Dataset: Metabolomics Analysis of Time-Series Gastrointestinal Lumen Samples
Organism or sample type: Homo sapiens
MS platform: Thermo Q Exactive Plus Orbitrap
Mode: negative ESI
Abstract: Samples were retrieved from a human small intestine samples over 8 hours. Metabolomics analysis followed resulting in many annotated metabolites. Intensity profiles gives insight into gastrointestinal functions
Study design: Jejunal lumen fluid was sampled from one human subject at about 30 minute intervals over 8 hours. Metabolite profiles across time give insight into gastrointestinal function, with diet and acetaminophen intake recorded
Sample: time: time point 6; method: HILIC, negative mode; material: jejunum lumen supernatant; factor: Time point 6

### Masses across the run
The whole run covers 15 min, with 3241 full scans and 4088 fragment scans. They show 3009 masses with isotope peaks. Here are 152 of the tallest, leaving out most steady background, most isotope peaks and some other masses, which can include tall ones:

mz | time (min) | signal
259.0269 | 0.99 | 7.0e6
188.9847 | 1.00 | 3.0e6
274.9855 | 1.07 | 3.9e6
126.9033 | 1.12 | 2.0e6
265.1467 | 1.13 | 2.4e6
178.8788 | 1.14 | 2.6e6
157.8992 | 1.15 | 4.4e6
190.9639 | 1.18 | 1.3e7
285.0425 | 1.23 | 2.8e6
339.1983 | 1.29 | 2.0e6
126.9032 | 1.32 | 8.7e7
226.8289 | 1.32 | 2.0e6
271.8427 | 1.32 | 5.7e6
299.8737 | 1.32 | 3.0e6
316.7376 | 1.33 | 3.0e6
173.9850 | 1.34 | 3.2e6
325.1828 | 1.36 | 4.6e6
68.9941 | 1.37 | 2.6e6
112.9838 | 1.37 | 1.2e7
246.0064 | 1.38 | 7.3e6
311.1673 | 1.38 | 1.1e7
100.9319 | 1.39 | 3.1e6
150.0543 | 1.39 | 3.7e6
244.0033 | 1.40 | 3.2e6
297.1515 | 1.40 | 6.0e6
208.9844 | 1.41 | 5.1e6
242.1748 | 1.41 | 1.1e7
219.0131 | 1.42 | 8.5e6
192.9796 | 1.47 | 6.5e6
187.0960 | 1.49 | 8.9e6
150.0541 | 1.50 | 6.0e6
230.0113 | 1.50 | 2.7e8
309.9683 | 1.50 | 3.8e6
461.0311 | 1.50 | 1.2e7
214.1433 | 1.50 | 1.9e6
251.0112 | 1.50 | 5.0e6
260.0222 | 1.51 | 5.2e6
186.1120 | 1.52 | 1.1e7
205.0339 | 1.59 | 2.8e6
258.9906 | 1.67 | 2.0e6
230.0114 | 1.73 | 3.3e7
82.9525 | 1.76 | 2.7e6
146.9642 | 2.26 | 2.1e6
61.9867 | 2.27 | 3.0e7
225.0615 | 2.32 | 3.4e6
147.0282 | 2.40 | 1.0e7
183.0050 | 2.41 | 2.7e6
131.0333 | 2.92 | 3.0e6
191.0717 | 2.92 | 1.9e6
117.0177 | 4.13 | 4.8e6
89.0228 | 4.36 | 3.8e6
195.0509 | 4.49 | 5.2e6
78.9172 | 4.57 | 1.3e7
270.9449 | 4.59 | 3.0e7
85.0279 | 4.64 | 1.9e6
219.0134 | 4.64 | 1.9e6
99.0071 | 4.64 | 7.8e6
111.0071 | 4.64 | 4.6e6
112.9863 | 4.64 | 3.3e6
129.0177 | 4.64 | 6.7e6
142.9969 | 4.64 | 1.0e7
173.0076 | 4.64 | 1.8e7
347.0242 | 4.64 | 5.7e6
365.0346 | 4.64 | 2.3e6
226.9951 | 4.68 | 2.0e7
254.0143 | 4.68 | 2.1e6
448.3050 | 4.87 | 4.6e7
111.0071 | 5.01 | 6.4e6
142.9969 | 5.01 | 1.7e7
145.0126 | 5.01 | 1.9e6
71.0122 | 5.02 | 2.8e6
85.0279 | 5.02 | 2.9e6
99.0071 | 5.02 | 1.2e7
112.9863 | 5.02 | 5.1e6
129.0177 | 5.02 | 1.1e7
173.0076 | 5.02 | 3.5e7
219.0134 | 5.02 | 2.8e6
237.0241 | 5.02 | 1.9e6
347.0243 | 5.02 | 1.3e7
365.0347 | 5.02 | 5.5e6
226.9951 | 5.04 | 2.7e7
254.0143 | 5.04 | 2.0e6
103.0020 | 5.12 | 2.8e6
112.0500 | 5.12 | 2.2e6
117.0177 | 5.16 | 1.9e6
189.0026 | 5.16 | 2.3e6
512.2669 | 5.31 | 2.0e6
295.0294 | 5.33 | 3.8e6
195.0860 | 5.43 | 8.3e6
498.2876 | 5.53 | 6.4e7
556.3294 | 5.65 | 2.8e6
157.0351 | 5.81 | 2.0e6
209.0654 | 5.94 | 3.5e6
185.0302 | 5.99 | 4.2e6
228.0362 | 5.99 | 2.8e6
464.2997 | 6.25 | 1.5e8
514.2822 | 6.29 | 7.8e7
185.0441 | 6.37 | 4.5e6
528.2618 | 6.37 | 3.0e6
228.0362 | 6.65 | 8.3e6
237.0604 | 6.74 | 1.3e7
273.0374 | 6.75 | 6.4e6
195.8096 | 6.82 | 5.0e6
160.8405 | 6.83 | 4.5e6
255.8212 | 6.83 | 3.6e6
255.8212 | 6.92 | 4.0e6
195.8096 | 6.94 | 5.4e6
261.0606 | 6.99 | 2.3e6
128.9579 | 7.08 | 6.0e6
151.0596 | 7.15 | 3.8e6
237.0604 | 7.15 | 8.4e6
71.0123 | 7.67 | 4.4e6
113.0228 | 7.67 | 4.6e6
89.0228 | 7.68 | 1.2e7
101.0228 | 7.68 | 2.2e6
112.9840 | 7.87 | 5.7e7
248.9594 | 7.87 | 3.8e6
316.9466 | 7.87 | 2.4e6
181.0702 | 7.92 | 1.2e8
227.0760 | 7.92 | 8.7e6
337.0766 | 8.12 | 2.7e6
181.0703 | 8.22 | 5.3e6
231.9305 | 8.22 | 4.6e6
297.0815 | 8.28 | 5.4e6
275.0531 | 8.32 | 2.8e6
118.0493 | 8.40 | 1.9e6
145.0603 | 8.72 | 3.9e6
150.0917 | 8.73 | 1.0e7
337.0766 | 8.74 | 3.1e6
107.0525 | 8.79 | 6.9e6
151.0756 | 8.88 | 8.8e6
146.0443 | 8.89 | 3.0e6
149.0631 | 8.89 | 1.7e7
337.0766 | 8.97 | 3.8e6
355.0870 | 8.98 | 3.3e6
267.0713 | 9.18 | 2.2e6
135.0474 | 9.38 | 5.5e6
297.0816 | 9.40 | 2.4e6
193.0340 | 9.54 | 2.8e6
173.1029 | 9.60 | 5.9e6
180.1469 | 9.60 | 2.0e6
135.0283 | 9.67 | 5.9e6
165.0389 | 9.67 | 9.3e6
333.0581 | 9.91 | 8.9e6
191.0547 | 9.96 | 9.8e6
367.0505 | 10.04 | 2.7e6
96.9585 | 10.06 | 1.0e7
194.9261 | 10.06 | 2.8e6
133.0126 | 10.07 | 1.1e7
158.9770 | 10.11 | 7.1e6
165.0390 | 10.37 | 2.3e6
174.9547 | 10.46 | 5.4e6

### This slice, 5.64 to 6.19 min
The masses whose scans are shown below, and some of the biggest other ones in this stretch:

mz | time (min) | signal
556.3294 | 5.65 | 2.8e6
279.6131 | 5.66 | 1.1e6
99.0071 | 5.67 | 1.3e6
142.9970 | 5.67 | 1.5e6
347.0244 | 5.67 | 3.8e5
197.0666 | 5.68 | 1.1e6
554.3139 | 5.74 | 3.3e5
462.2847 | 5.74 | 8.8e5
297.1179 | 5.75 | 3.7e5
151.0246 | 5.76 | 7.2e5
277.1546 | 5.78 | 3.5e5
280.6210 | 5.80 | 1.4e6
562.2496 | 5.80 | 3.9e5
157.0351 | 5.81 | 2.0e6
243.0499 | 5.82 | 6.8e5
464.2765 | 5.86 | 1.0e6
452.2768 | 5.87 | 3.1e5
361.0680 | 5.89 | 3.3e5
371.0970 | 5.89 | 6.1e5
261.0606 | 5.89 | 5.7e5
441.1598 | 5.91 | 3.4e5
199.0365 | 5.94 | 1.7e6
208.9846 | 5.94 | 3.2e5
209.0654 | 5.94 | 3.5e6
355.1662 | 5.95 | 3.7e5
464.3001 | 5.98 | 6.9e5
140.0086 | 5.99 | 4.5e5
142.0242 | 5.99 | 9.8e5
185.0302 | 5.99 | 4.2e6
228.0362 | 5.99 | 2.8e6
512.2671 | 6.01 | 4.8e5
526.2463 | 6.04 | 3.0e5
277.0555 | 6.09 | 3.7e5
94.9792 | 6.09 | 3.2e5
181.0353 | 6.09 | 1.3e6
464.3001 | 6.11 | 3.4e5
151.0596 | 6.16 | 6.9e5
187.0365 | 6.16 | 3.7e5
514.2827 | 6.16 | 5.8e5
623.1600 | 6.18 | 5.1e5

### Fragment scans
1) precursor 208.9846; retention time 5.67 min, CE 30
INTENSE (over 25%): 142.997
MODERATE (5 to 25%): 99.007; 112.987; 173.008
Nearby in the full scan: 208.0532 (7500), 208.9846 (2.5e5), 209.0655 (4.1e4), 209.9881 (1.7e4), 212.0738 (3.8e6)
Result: [M+Cl]- of C6H6O6, probably Dehydroascorbic acid, O=C1OC(C(O)CO)C(=O)C1=O. Confidence 0.80.
Possible structures for C6H6O6 [M+Cl]- (probability): Dehydroascorbic acid, O=C1OC(C(O)CO)C(=O)C1=O (80%); something else (20%)
Peaks: 99.007 C4H3O3-; 112.987 C4HO4- (*C1OC(=O)C(=O)C1=O); 142.997 C5H3O5- (*C(O)C1OC(=O)C(=O)C1=O); 173.008 C6H5O6- (HCl lost)

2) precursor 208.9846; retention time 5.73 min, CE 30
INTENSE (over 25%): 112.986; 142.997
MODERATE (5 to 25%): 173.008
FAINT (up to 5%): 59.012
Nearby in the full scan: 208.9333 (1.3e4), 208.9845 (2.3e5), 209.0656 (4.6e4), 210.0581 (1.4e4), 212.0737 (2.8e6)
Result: [M+Cl]- of C6H6O6, probably Dehydroascorbic acid, O=C1OC(C(O)CO)C(=O)C1=O. Confidence 0.80.
Possible structures for C6H6O6 [M+Cl]- (probability): Dehydroascorbic acid, O=C1OC(C(O)CO)C(=O)C1=O (80%); something else (20%)
Peaks: 59.012 C2H3O2- acetate or sugar cross-ring ion; 112.986 C4HO4- (*C1OC(=O)C(=O)C1=O); 142.997 C5H3O5- (*C(O)C1OC(=O)C(=O)C1=O); 173.008 C6H5O6- (HCl lost)

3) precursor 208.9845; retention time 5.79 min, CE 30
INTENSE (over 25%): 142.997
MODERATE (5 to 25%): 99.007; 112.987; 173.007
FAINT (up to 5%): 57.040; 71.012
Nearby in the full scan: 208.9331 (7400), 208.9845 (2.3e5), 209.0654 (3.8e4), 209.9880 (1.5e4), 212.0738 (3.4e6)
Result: [M+Cl]- of C6H6O6, probably Dehydroascorbic acid, O=C1OC(C(O)CO)C(=O)C1=O. Confidence 0.80.
Possible structures for C6H6O6 [M+Cl]- (probability): Dehydroascorbic acid, O=C1OC(C(O)CO)C(=O)C1=O (80%); something else (20%)
Peaks: 71.012 C3H3O2-; 99.007 C4H3O3-; 112.987 C4HO4- (*C1OC(=O)C(=O)C1=O); 142.997 C5H3O5- (*C(O)C1OC(=O)C(=O)C1=O); 173.007 C6H5O6- (HCl lost)

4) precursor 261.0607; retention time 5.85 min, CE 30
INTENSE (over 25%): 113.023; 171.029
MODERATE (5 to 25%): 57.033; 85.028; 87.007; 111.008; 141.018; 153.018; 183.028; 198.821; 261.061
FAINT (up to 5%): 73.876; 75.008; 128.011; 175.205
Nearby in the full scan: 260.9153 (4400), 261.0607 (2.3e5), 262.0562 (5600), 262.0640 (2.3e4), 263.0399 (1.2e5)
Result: Likely formula C10H14O8 ([M-H]-, ion C10H13O8-). Confidence 0.89.
Peaks: 57.033 C3H5O-; 75.008 C2H3O3-; 85.028 C4H5O2-; 87.007 C3H3O3-; 111.008 C5H3O3-; 113.023 C5H5O3-; 141.018 C6H5O4-; 153.018 C7H5O4-; 171.029 C7H7O5- (C3H6O3 lost); 183.028 C8H7O5- (C2H6O3 lost); 261.061 precursor

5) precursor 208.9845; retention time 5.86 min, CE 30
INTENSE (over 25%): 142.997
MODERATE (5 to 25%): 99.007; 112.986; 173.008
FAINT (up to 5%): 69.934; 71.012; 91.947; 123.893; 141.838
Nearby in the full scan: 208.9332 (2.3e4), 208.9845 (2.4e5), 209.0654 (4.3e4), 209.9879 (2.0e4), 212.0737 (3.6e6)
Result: [M+Cl]- of C6H6O6, probably Dehydroascorbic acid, O=C1OC(C(O)CO)C(=O)C1=O. Confidence 0.79.
Possible structures for C6H6O6 [M+Cl]- (probability): Dehydroascorbic acid, O=C1OC(C(O)CO)C(=O)C1=O (79%); something else (21%)
Peaks: 99.007 C4H3O3-; 112.986 C4HO4- (*C1OC(=O)C(=O)C1=O); 142.997 C5H3O5- (*C(O)C1OC(=O)C(=O)C1=O); 173.008 C6H5O6- (HCl lost)

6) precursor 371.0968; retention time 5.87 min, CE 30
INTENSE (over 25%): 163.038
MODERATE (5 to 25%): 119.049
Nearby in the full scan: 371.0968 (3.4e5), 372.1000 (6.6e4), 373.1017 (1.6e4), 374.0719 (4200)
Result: Best ion formula, uncertain: C16H19O10-. Confidence 0.76.
Possible structures for C15H18O8 [M+HCOO]- (probability): Coumaroyl Hexoside, O=C(C=Cc1ccc(O)cc1)OC1OC(CO)C(O)C(O)C1O (9%); O=C(O)C=Cc1ccccc1OC1OC(CO)C(O)C(O)C1O (4%); O=C(O)C=Cc1ccc(OC2OC(CO)C(O)C(O)C2O)cc1 (3%); something else (84%)
Peaks: 119.049 C8H7O-; 163.038 C9H7O3-

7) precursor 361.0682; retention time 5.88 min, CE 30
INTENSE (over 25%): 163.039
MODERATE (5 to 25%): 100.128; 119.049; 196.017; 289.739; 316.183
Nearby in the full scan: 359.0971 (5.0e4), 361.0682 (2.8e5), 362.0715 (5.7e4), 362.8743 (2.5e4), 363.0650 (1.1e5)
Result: Tentatively Coumaroyl Hexoside, O=C(C=Cc1ccc(O)cc1)OC1OC(CO)C(O)C(O)C1O or a related isomer (C15H18O8, [M+Cl]-). Confidence 0.52.
Peaks: 119.049 C8H7O-; 163.039 C9H7O3-

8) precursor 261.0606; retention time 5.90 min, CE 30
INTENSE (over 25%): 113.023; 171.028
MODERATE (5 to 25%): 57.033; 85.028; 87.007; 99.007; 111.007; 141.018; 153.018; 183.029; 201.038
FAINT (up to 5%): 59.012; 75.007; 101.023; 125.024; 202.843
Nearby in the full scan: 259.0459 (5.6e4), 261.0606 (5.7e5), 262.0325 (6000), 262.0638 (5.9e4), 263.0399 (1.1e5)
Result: Likely formula C10H14O8 ([M-H]-, ion C10H13O8-). Confidence 0.90.
Peaks: 57.033 C3H5O-; 85.028 C4H5O2-; 87.007 C3H3O3-; 99.007 C4H3O3-; 111.007 C5H3O3-; 113.023 C5H5O3-; 141.018 C6H5O4-; 153.018 C7H5O4-; 171.028 C7H7O5- (C3H6O3 lost); 183.029 C8H7O5- (C2H6O3 lost); 201.038 C8H9O6- (C2H4O2 lost)

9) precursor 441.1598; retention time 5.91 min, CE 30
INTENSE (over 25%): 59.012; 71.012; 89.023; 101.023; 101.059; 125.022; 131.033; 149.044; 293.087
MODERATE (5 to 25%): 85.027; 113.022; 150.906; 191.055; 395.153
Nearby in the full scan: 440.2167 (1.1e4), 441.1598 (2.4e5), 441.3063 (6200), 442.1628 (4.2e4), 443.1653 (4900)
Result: Ion formula C17H29O13-; adduct and structure open. Confidence 0.98. Class: Fatty Acyls.
Peaks: 59.012 C2H3O2-; 71.012 C3H3O2-; 85.027 C4H5O2-; 89.023 C3H5O3-; 101.023 C4H5O3-; 101.059 C5H9O2-; 113.022 C5H5O3-; 125.022 C6H5O3-; 131.033 C5H7O4-; 149.044 C5H9O5-; 191.055 C7H11O6-; 293.087 C11H17O9-; 395.153 C16H27O11- (CH2O2 lost)

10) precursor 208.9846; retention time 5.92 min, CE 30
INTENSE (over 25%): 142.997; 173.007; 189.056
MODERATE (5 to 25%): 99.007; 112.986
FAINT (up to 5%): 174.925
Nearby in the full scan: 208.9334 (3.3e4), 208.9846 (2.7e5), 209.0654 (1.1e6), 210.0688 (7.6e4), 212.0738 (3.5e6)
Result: [M+Cl]- of C6H6O6, probably Dehydroascorbic acid, O=C1OC(C(O)CO)C(=O)C1=O. Confidence 0.78. The spectrum may be mixed.
Possible structures for C6H6O6 [M+Cl]- (probability): Dehydroascorbic acid, O=C1OC(C(O)CO)C(=O)C1=O (78%); something else (22%)
Peaks: 99.007 C4H3O3-; 112.986 C4HO4- (*C1OC(=O)C(=O)C1=O); 142.997 C5H3O5- (*C(O)C1OC(=O)C(=O)C1=O); 173.007 C6H5O6- (HCl lost)

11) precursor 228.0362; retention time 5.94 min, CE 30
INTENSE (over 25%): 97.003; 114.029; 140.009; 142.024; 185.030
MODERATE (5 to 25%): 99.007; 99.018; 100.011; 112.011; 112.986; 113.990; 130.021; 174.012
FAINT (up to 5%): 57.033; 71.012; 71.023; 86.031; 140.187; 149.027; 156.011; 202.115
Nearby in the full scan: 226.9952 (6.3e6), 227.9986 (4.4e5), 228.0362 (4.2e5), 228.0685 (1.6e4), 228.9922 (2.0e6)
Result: Best ion formula, uncertain: C6H6N5O5-. Confidence 0.71. The spectrum may be mixed.
Peaks: 71.023 C2H3N2O-; 97.003 C3HN2O2-; 99.018 C3H3N2O2-; 114.029 C3H4N3O2-; 140.009 C4H2N3O3- (C2H4N2O2 lost); 142.024 C4H4N3O3- (C2H2N2O2 lost); 185.030 C5H5N4O4- (HNCO lost)

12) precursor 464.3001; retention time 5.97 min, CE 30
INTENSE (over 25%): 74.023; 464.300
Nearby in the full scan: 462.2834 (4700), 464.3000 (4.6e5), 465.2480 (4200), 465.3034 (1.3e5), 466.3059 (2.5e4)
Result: Likely formula C26H43NO6 ([M-H]-, ion C26H42NO6-). Confidence 0.99. Class: Steroids and steroid derivatives.
Possible structures for C26H43NO6 [M-H]- (probability): glycohyocholic acid, CC(CCC(=O)NCC(=O)O)C1CCC2C3C(O)C(O)C4CC(O)CCC4(C)C3CCC12C (10%); glycocholic acid, CC(CCC(=O)NCC(=O)O)C1CCC2C3C(O)CC4CC(O)CCC4(C)C3CC(O)C12C (7%); CC(CCC(=O)NCC(=O)O)C1CCC2C3(O)CCC4CC(O)CCC4(C)C3CC(O)C12C (5%); CC(CCC(=O)NCC(=O)O)C1CCC2C3CC(O)C4CC(O)CCC4(C)C3CC(O)C12C (3%); something else (75%)
Peaks: 74.023 C2H4NO2-; 464.300 precursor

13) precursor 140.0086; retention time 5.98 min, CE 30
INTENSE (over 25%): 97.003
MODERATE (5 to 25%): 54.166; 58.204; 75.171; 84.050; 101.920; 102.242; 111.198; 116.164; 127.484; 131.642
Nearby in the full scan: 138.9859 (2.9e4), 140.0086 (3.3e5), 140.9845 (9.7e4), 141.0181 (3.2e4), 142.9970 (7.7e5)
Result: Likely formula C4H3N3O3 ([M-H]-, ion C4H2N3O3-). Much of the strong signal is not assigned to this ion.

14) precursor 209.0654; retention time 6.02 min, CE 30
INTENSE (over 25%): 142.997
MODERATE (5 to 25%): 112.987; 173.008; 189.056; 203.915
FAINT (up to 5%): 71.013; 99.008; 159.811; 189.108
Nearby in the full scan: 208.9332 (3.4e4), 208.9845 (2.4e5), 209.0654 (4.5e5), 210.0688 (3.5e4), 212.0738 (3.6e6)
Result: Likely formula C6H12O5 ([M+HCOO]-, ion C7H13O7-). Confidence 0.85. Class: Organooxygen compounds.
Peaks: 71.013 C3H3O2-; 99.008 C4H3O3-; 112.987 C4HO4-; 142.997 C5H3O5-

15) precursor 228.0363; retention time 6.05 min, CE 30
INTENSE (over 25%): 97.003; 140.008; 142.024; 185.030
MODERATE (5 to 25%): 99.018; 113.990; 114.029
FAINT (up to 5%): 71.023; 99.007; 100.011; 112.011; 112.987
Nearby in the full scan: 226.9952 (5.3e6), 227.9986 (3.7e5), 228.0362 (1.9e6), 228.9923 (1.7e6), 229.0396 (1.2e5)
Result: Best ion formula, uncertain: C6H6N5O5-. Confidence 0.71.
Peaks: 71.023 C2H3N2O-; 97.003 C3HN2O2-; 99.018 C3H3N2O2-; 114.029 C3H4N3O2-; 140.008 C4H2N3O3- (C2H4N2O2 lost); 142.024 C4H4N3O3- (C2H2N2O2 lost); 185.030 C5H5N4O4- (HNCO lost)

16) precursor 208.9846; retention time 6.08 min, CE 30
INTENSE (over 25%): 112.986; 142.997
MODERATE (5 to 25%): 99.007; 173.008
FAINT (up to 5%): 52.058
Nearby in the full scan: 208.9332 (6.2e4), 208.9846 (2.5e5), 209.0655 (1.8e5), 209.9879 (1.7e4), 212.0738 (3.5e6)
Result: [M+Cl]- of C6H6O6, probably Dehydroascorbic acid, O=C1OC(C(O)CO)C(=O)C1=O. Confidence 0.80.
Possible structures for C6H6O6 [M+Cl]- (probability): Dehydroascorbic acid, O=C1OC(C(O)CO)C(=O)C1=O (80%); something else (20%)
Peaks: 99.007 C4H3O3-; 112.986 C4HO4- (*C1OC(=O)C(=O)C1=O); 142.997 C5H3O5- (*C(O)C1OC(=O)C(=O)C1=O); 173.008 C6H5O6- (HCl lost)

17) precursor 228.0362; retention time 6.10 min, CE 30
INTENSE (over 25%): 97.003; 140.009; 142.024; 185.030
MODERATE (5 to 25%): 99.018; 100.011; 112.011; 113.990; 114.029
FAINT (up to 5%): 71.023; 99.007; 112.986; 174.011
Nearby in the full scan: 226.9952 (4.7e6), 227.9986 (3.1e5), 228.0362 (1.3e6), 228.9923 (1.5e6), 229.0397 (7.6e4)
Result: Best ion formula, uncertain: C6H6N5O5-. Confidence 0.71.
Peaks: 71.023 C2H3N2O-; 97.003 C3HN2O2-; 99.018 C3H3N2O2-; 114.029 C3H4N3O2-; 140.009 C4H2N3O3- (C2H4N2O2 lost); 142.024 C4H4N3O3- (C2H2N2O2 lost); 185.030 C5H5N4O4- (HNCO lost)

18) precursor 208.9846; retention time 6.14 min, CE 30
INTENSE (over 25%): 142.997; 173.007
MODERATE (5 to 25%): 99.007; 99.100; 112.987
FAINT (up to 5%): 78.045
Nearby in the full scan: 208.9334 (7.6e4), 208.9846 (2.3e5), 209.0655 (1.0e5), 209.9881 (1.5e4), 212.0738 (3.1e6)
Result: [M+Cl]- of C6H6O6, probably Dehydroascorbic acid, O=C1OC(C(O)CO)C(=O)C1=O. Confidence 0.80.
Possible structures for C6H6O6 [M+Cl]- (probability): Dehydroascorbic acid, O=C1OC(C(O)CO)C(=O)C1=O (80%); something else (20%)
Peaks: 99.007 C4H3O3-; 112.987 C4HO4- (*C1OC(=O)C(=O)C1=O); 142.997 C5H3O5- (*C(O)C1OC(=O)C(=O)C1=O); 173.007 C6H5O6- (HCl lost)

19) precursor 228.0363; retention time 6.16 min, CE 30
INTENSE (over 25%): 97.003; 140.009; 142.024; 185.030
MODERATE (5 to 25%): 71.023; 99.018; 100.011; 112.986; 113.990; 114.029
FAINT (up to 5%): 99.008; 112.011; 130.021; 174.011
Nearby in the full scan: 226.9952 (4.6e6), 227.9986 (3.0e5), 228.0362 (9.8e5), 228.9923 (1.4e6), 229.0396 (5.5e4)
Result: Best ion formula, uncertain: C6H6N5O5-. Confidence 0.71.
Peaks: 71.023 C2H3N2O-; 97.003 C3HN2O2-; 99.018 C3H3N2O2-; 114.029 C3H4N3O2-; 140.009 C4H2N3O3- (C2H4N2O2 lost); 142.024 C4H4N3O3- (C2H2N2O2 lost); 185.030 C5H5N4O4- (HNCO lost)

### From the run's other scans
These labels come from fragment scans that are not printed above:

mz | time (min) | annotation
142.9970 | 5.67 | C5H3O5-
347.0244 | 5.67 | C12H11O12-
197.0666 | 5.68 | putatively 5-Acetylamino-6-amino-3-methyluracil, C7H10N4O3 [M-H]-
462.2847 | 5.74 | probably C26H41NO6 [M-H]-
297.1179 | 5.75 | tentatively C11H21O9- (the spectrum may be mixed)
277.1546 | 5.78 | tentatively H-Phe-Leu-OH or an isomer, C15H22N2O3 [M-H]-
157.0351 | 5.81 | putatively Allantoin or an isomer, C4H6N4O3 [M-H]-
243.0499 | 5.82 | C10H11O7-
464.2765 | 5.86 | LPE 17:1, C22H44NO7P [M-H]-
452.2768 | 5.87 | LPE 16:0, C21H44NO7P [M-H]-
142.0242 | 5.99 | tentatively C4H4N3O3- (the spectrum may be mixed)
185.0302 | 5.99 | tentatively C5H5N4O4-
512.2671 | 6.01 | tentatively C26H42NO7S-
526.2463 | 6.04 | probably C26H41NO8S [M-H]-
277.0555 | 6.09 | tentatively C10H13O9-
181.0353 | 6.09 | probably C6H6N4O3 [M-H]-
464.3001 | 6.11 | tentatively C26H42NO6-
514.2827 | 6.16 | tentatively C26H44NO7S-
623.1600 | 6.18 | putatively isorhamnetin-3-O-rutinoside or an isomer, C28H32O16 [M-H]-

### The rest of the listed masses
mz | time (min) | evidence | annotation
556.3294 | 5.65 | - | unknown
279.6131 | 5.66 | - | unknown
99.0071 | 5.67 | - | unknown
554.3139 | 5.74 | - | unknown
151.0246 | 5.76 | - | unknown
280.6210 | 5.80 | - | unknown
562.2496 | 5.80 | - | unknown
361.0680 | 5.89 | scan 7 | tentatively Coumaroyl Hexoside or an isomer, C15H18O8 [M+Cl]-
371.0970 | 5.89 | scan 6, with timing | probably [M+HCOO]- of the molecule that gives 361.0680 (tentatively Coumaroyl Hexoside or an isomer)
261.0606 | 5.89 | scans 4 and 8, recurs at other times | probably C10H14O8 [M-H]- (perhaps background, or a peak's tail)
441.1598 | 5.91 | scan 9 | C17H29O13-
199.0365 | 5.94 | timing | probably [M+Cl]- of the molecule that gives 209.0654 (C6H12O5)
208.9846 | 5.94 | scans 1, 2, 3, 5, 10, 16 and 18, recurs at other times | likely Dehydroascorbic acid, C6H6O6 [M+Cl]- (perhaps background, or a peak's tail)
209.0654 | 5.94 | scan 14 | probably C6H12O5 [M+HCOO]-
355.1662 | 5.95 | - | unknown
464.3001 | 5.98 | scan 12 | probably C26H43NO6 [M-H]-
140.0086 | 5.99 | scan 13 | probably C4H3N3O3 [M-H]- (the spectrum may be mixed)
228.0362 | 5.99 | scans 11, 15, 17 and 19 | tentatively C6H6N5O5- (the spectrum may be mixed)
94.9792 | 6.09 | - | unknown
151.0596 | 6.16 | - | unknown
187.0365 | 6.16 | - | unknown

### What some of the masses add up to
- At 5.89 min, 2 masses probably come from one molecule, tentatively Coumaroyl Hexoside or an isomer (C15H18O8): 361.0680 [M+Cl]- and 371.0970 [M+HCOO]-.
- At 5.94 min, 2 masses probably come from one molecule, C6H12O5: 209.0654 [M+HCOO]- and 199.0365 [M+Cl]-.